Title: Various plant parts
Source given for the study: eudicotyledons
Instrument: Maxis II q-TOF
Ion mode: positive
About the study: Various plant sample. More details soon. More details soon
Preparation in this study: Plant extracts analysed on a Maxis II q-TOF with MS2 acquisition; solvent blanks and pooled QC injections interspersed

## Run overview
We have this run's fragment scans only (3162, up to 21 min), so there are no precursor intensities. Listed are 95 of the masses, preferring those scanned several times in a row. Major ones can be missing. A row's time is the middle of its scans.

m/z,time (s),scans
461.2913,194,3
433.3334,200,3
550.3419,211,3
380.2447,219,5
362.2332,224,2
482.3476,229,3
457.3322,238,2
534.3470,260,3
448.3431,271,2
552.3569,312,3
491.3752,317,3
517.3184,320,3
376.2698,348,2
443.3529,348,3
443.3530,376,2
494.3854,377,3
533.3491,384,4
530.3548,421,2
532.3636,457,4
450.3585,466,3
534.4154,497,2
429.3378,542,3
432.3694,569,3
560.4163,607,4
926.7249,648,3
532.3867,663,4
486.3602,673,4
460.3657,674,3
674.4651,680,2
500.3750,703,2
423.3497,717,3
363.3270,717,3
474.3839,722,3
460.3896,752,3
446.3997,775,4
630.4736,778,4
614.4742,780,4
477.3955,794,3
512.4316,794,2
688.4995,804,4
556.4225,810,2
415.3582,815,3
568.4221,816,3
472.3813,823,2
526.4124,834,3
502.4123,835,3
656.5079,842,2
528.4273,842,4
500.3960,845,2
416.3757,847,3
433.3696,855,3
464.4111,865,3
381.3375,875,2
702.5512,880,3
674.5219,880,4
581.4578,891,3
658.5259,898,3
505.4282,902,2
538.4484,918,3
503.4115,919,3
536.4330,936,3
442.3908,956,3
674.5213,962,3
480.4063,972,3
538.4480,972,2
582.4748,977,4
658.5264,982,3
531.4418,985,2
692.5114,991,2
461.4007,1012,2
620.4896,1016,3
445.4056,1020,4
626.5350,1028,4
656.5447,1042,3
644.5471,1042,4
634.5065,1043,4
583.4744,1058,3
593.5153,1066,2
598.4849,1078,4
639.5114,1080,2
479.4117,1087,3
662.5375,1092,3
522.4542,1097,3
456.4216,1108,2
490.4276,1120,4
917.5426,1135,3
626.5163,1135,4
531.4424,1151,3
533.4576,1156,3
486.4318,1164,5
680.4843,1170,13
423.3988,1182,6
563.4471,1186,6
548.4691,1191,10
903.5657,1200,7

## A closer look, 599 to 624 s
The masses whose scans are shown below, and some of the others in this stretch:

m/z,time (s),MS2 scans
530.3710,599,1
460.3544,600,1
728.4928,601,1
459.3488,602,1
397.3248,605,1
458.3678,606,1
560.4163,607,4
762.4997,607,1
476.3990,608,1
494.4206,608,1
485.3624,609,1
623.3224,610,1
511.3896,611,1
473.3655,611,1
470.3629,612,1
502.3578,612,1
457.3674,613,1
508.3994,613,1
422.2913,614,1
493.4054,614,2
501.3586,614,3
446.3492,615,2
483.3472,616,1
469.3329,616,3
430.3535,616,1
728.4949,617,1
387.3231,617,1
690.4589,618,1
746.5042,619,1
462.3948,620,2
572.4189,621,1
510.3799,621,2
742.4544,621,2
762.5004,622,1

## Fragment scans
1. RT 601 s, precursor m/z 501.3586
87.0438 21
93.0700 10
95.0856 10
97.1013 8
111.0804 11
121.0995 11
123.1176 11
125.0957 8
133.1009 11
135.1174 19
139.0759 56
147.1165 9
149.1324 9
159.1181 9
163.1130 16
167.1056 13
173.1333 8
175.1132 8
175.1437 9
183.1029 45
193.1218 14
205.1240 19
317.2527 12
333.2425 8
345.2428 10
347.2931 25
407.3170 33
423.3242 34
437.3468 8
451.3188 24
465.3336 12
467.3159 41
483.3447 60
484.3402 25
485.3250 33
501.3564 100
Ion C31H49O5+, likely [M+H]+ of C31H48O5; structure open.
Peaks: 501.3564 C31H49O5+ (precursor); 485.3250 C30H45O5+ (loss of CH4); 467.3159 C30H43O4+; 407.3170 C25H43O4+ (loss of C6H6O); 345.2428 C22H33O3+; 333.2425 C21H33O3+; 205.1240 C13H17O2+; 193.1218 C12H17O2+; 183.1029 C10H15O3+; 175.1132 C12H15O+; 173.1333 C13H17+; 163.1130 C11H15O+; 139.0759 C8H11O2+; 125.0957 C8H13O+; 111.0804 C7H11O+; 97.1013 C7H13+; 95.0856 C7H11+; 93.0700 C7H9+; 87.0438 C4H7O2+

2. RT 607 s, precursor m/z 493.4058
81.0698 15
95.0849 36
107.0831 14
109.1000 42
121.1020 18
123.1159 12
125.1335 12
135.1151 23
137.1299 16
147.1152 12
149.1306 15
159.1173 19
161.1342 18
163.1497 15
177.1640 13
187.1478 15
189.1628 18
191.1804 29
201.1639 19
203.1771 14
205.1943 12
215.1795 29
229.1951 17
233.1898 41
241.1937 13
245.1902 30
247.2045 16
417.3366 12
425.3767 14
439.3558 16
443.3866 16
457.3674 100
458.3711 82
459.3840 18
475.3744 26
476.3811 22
Neutral losses: NH3 to 476.3811, H2O + NH3 to 458.3711. Fragments with one fitting formula: 125.1335 C9H17+, 81.0698 C6H9+.

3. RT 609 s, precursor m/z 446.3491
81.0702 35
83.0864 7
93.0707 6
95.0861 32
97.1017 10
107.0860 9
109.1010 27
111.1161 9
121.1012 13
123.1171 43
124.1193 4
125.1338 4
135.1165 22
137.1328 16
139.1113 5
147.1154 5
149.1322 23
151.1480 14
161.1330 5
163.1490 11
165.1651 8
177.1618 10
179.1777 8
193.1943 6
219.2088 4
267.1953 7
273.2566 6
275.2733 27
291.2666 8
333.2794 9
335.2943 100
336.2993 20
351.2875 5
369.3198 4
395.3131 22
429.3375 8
Ion C24H48NO6+, likely [M+NH4]+ of C24H44O6; structure open.
Peaks: 335.2943 C22H39O2+; 333.2794 C22H37O2+; 165.1651 C12H21+; 151.1480 C11H19+; 139.1113 C9H15O+; 137.1328 C10H17+; 125.1338 C9H17+; 109.1010 C8H13+; 107.0860 C8H11+; 97.1017 C7H13+; 95.0861 C7H11+; 93.0707 C7H9+; 83.0864 C6H11+; 81.0702 C6H9+

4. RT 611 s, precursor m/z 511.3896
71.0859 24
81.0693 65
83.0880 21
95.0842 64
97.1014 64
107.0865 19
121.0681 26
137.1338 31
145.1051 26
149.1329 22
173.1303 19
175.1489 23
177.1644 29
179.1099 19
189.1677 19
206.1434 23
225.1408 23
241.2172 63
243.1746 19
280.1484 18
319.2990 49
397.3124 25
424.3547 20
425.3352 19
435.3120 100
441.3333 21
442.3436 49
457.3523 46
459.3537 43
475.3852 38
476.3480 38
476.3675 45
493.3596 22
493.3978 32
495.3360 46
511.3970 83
Composition C32H51N2O3+; not identified further. Another ion of the same compound would help confirm this.
Peaks: 511.3970 C32H51N2O3+ (precursor); 493.3596 C32H47NO3+•; 459.3537 C32H45NO+•; 442.3436 C29H46O3+•; 435.3120 C29H41NO2+•; 397.3124 C27H41O2+; 280.1484 C19H20O2+•; 243.1746 C17H23O+; 241.2172 C15H29O2+; 225.1408 C15H17N2+; 206.1434 C12H18N2O+•; 177.1644 C13H21+; 173.1303 C8H17N2O2+; 137.1338 C10H17+; 107.0865 C8H11+; 97.1014 C7H13+; 81.0693 C6H9+; 71.0859 C5H11+

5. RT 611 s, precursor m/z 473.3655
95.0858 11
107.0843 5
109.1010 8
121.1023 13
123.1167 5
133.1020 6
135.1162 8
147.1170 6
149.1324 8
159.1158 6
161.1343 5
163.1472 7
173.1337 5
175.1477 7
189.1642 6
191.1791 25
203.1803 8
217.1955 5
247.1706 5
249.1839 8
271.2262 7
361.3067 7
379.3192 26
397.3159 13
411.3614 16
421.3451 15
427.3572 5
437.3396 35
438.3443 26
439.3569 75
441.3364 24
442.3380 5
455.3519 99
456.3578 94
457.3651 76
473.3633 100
Composition C30H49O4+; not identified further. A better scan would help confirm this.

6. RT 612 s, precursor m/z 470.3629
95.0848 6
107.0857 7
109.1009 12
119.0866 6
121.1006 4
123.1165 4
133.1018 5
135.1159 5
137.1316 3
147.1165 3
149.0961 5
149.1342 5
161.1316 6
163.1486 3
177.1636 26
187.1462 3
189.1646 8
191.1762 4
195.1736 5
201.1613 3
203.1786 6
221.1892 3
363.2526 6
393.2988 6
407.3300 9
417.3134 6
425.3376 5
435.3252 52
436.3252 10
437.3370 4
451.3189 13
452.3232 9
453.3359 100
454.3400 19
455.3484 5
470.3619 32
Ion C30H48NO3+, likely [M+NH4]+ of C30H44O3; structure open.
Peaks: 470.3619 C30H48NO3+ (precursor); 453.3359 C30H45O3+ (loss of NH3); 436.3252 C29H42NO2+; 435.3252 C30H43O2+ (loss of H2O + NH3); 407.3300 C29H43O+ (loss of CH5NO2); 189.1646 C14H21+; 177.1636 C13H21+; 149.0961 C10H13O+; 119.0866 C9H11+; 109.1009 C8H13+; 107.0857 C8H11+

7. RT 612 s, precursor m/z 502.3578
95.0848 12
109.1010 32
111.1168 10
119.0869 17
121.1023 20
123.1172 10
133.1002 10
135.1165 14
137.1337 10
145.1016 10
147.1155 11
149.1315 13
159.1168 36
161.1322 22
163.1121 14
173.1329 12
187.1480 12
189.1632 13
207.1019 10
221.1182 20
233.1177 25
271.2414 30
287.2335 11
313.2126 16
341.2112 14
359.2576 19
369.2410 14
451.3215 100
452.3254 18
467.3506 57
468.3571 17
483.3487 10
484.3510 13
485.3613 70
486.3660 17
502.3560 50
Fragments with one fitting formula: 173.1329 C13H17+, 145.1016 C11H13+, 137.1337 C10H17+, 119.0869 C9H11+, 111.1168 C8H15+, 109.1010 C8H13+.

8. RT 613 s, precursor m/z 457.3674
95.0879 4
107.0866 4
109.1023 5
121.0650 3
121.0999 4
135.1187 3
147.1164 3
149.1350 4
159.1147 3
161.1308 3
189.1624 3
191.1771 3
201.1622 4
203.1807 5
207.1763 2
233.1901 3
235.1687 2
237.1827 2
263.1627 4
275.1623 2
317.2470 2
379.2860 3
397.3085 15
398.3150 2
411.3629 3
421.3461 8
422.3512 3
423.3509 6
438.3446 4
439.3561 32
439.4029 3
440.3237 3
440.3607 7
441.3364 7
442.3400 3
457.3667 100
Composition C30H49O3+; not identified further.

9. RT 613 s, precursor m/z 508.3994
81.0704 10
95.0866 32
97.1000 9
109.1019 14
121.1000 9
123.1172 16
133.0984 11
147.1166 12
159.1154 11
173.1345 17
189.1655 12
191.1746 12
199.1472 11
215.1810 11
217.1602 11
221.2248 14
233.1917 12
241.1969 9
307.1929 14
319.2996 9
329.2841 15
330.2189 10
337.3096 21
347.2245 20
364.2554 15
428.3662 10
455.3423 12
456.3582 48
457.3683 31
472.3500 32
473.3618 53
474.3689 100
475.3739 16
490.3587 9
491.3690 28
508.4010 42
Tentative composition C30H54NO5+.

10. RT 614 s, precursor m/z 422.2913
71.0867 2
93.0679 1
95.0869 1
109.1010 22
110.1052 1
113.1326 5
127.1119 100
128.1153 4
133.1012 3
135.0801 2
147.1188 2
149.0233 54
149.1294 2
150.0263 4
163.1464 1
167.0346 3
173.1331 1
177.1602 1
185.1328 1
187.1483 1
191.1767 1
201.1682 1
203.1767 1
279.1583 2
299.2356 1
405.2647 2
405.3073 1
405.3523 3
Tentative composition C24H40NO5+.
Peaks: 149.0233 C8H5O3+; 127.1119 C8H15O+; 113.1326 C8H17+; 109.1010 C8H13+

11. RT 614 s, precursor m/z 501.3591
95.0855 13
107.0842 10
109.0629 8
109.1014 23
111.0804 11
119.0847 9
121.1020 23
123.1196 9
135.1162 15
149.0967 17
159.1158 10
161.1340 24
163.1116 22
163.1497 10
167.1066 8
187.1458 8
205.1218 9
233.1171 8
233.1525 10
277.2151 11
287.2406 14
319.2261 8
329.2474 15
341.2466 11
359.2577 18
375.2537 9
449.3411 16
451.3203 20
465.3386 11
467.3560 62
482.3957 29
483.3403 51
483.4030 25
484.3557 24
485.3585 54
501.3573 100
Composition C31H49O5+; not identified further. Another ion of the same compound would help confirm this.

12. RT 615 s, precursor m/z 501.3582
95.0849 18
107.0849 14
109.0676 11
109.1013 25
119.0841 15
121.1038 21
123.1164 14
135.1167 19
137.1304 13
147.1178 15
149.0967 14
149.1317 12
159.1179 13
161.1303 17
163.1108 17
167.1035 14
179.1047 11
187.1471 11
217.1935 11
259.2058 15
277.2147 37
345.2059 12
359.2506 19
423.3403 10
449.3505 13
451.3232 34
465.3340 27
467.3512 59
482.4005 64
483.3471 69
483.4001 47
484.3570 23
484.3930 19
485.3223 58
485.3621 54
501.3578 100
Tentative composition C31H49O5+. Another ion of the same compound would help confirm this.

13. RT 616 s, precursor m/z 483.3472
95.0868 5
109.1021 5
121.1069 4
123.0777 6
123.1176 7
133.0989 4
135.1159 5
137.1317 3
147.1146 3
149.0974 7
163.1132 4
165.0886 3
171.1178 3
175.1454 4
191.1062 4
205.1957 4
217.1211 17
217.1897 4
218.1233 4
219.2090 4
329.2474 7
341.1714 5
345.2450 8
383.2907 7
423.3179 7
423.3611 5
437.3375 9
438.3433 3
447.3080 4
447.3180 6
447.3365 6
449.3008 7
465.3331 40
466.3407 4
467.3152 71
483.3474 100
Fragments with one fitting formula: 163.1132 C11H15O+, 149.0974 C10H13O+, 109.1021 C8H13+, 95.0868 C7H11+.

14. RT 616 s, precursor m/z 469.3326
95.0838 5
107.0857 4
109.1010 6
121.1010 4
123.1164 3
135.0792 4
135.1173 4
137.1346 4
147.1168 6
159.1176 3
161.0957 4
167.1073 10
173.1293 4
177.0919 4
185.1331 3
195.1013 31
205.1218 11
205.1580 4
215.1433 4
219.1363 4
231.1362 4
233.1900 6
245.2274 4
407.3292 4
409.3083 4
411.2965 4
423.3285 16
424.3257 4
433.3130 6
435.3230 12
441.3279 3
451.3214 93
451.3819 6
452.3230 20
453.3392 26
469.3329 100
Composition C30H45O4+; not identified further.
Peaks: 469.3329 C30H45O4+ (precursor); 451.3214 C30H43O3+ (loss of H2O); 433.3130 C30H41O2+ (loss of 2 H2O); 423.3285 C29H43O2+ (loss of CH2O2); 245.2274 C18H29+; 233.1900 C16H25O+; 215.1433 C15H19O+; 205.1218 C13H17O2+; 195.1013 C11H15O3+; 177.0919 C11H13O2+; 167.1073 C10H15O2+; 161.0957 C11H13O+; 109.1010 C8H13+; 107.0857 C8H11+

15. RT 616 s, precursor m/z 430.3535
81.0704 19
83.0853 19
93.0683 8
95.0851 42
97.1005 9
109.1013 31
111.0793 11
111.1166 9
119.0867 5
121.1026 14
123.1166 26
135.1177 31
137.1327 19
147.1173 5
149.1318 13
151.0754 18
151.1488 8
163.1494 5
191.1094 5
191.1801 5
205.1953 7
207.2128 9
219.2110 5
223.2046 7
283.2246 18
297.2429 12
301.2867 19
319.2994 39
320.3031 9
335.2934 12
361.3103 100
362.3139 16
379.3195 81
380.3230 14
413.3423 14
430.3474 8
Tentative composition C24H48NO5+.

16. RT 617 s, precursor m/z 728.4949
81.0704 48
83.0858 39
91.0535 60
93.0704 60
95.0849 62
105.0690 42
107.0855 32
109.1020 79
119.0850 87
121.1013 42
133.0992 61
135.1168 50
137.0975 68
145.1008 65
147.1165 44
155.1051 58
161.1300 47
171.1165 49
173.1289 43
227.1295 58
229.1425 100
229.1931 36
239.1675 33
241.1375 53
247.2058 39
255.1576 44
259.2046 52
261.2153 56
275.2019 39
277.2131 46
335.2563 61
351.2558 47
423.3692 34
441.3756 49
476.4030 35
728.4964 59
Tentative composition C39H70NO11+. A better scan would help confirm this.
Peaks: 728.4964 C39H70NO11+ (precursor); 441.3756 C30H49O2+; 351.2558 C21H35O4+; 275.2019 C18H27O2+; 247.2058 C17H27O+; 239.1675 C17H21N+•; 227.1295 C12H19O4+; 171.1165 C13H15+; 145.1008 C11H13+; 137.0975 C9H13O+; 119.0850 C9H11+; 109.1020 C8H13+; 107.0855 C8H11+; 95.0849 C7H11+; 93.0704 C7H9+; 91.0535 C7H7+; 83.0858 C6H11+; 81.0704 C6H9+

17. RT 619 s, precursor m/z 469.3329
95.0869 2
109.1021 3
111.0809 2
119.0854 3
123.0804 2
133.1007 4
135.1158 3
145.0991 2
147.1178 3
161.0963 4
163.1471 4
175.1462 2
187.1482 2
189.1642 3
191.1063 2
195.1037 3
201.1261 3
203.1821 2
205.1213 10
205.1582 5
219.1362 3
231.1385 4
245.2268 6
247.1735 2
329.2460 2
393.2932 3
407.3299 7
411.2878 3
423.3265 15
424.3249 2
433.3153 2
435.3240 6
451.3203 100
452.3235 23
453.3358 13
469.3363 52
Ion C30H45O4+, likely [M+H]+ of C30H44O4; structure open.
Peaks: 469.3363 C30H45O4+ (precursor); 451.3203 C30H43O3+ (loss of H2O); 423.3265 C29H43O2+ (loss of CH2O2); 407.3299 C29H43O+ (loss of CH2O3); 245.2268 C18H29+; 205.1582 C14H21O+

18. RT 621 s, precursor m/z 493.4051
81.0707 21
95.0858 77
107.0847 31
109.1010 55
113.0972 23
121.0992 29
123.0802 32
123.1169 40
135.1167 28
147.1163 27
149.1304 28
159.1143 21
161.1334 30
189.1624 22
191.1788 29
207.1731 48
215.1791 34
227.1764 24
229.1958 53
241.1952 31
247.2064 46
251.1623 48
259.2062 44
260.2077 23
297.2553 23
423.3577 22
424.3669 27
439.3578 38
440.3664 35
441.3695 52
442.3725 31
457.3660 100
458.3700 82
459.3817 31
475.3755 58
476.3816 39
Neutral losses: NH3 to 476.3816, H2O + NH3 to 458.3700. Fragments with one fitting formula: 113.0972 C7H13O+, 109.1010 C8H13+, 95.0858 C7H11+, 81.0707 C6H9+.

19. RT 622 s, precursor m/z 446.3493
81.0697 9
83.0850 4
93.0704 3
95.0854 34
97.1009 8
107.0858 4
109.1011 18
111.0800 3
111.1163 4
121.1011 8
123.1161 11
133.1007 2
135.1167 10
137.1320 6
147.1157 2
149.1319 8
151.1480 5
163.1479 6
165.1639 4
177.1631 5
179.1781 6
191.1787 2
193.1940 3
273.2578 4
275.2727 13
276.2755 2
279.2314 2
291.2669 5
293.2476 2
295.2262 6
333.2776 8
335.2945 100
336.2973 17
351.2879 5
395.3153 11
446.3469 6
Ion C24H48NO6+, likely [M+NH4]+ of C24H44O6; structure open.
Peaks: 446.3469 C24H48NO6+ (precursor); 335.2945 C22H39O2+; 151.1480 C11H19+; 137.1320 C10H17+; 111.1163 C8H15+; 109.1011 C8H13+; 97.1009 C7H13+; 95.0854 C7H11+; 81.0697 C6H9+

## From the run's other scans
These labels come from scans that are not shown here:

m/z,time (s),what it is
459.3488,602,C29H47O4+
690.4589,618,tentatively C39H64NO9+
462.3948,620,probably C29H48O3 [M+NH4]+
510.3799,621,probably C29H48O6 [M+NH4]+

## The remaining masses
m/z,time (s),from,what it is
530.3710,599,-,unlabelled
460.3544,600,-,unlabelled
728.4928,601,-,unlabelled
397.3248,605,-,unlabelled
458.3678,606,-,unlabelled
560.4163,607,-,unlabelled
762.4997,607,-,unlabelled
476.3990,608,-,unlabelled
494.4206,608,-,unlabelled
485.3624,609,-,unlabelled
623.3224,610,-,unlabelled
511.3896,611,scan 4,probably C32H51N2O3+
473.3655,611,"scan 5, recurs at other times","probably C30H49O4+ (perhaps background, or a peak's tail)"
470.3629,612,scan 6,probably C30H44O3 [M+NH4]+
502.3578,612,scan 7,unlabelled
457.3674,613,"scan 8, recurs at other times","probably C30H49O3+ (perhaps background, or a peak's tail)"
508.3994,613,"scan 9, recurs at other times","tentatively C30H54NO5+ (perhaps background, or a peak's tail)"
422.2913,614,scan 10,tentatively C24H40NO5+
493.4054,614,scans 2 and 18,unlabelled
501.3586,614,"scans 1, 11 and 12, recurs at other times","probably C31H48O5 [M+H]+ (perhaps background, or a peak's tail)"
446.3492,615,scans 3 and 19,probably C24H44O6 [M+NH4]+
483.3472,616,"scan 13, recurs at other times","unlabelled (perhaps background, or a peak's tail)"
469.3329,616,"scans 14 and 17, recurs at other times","probably C30H44O4 [M+H]+ (perhaps background, or a peak's tail)"
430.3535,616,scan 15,tentatively C24H48NO5+
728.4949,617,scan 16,tentatively C39H70NO11+
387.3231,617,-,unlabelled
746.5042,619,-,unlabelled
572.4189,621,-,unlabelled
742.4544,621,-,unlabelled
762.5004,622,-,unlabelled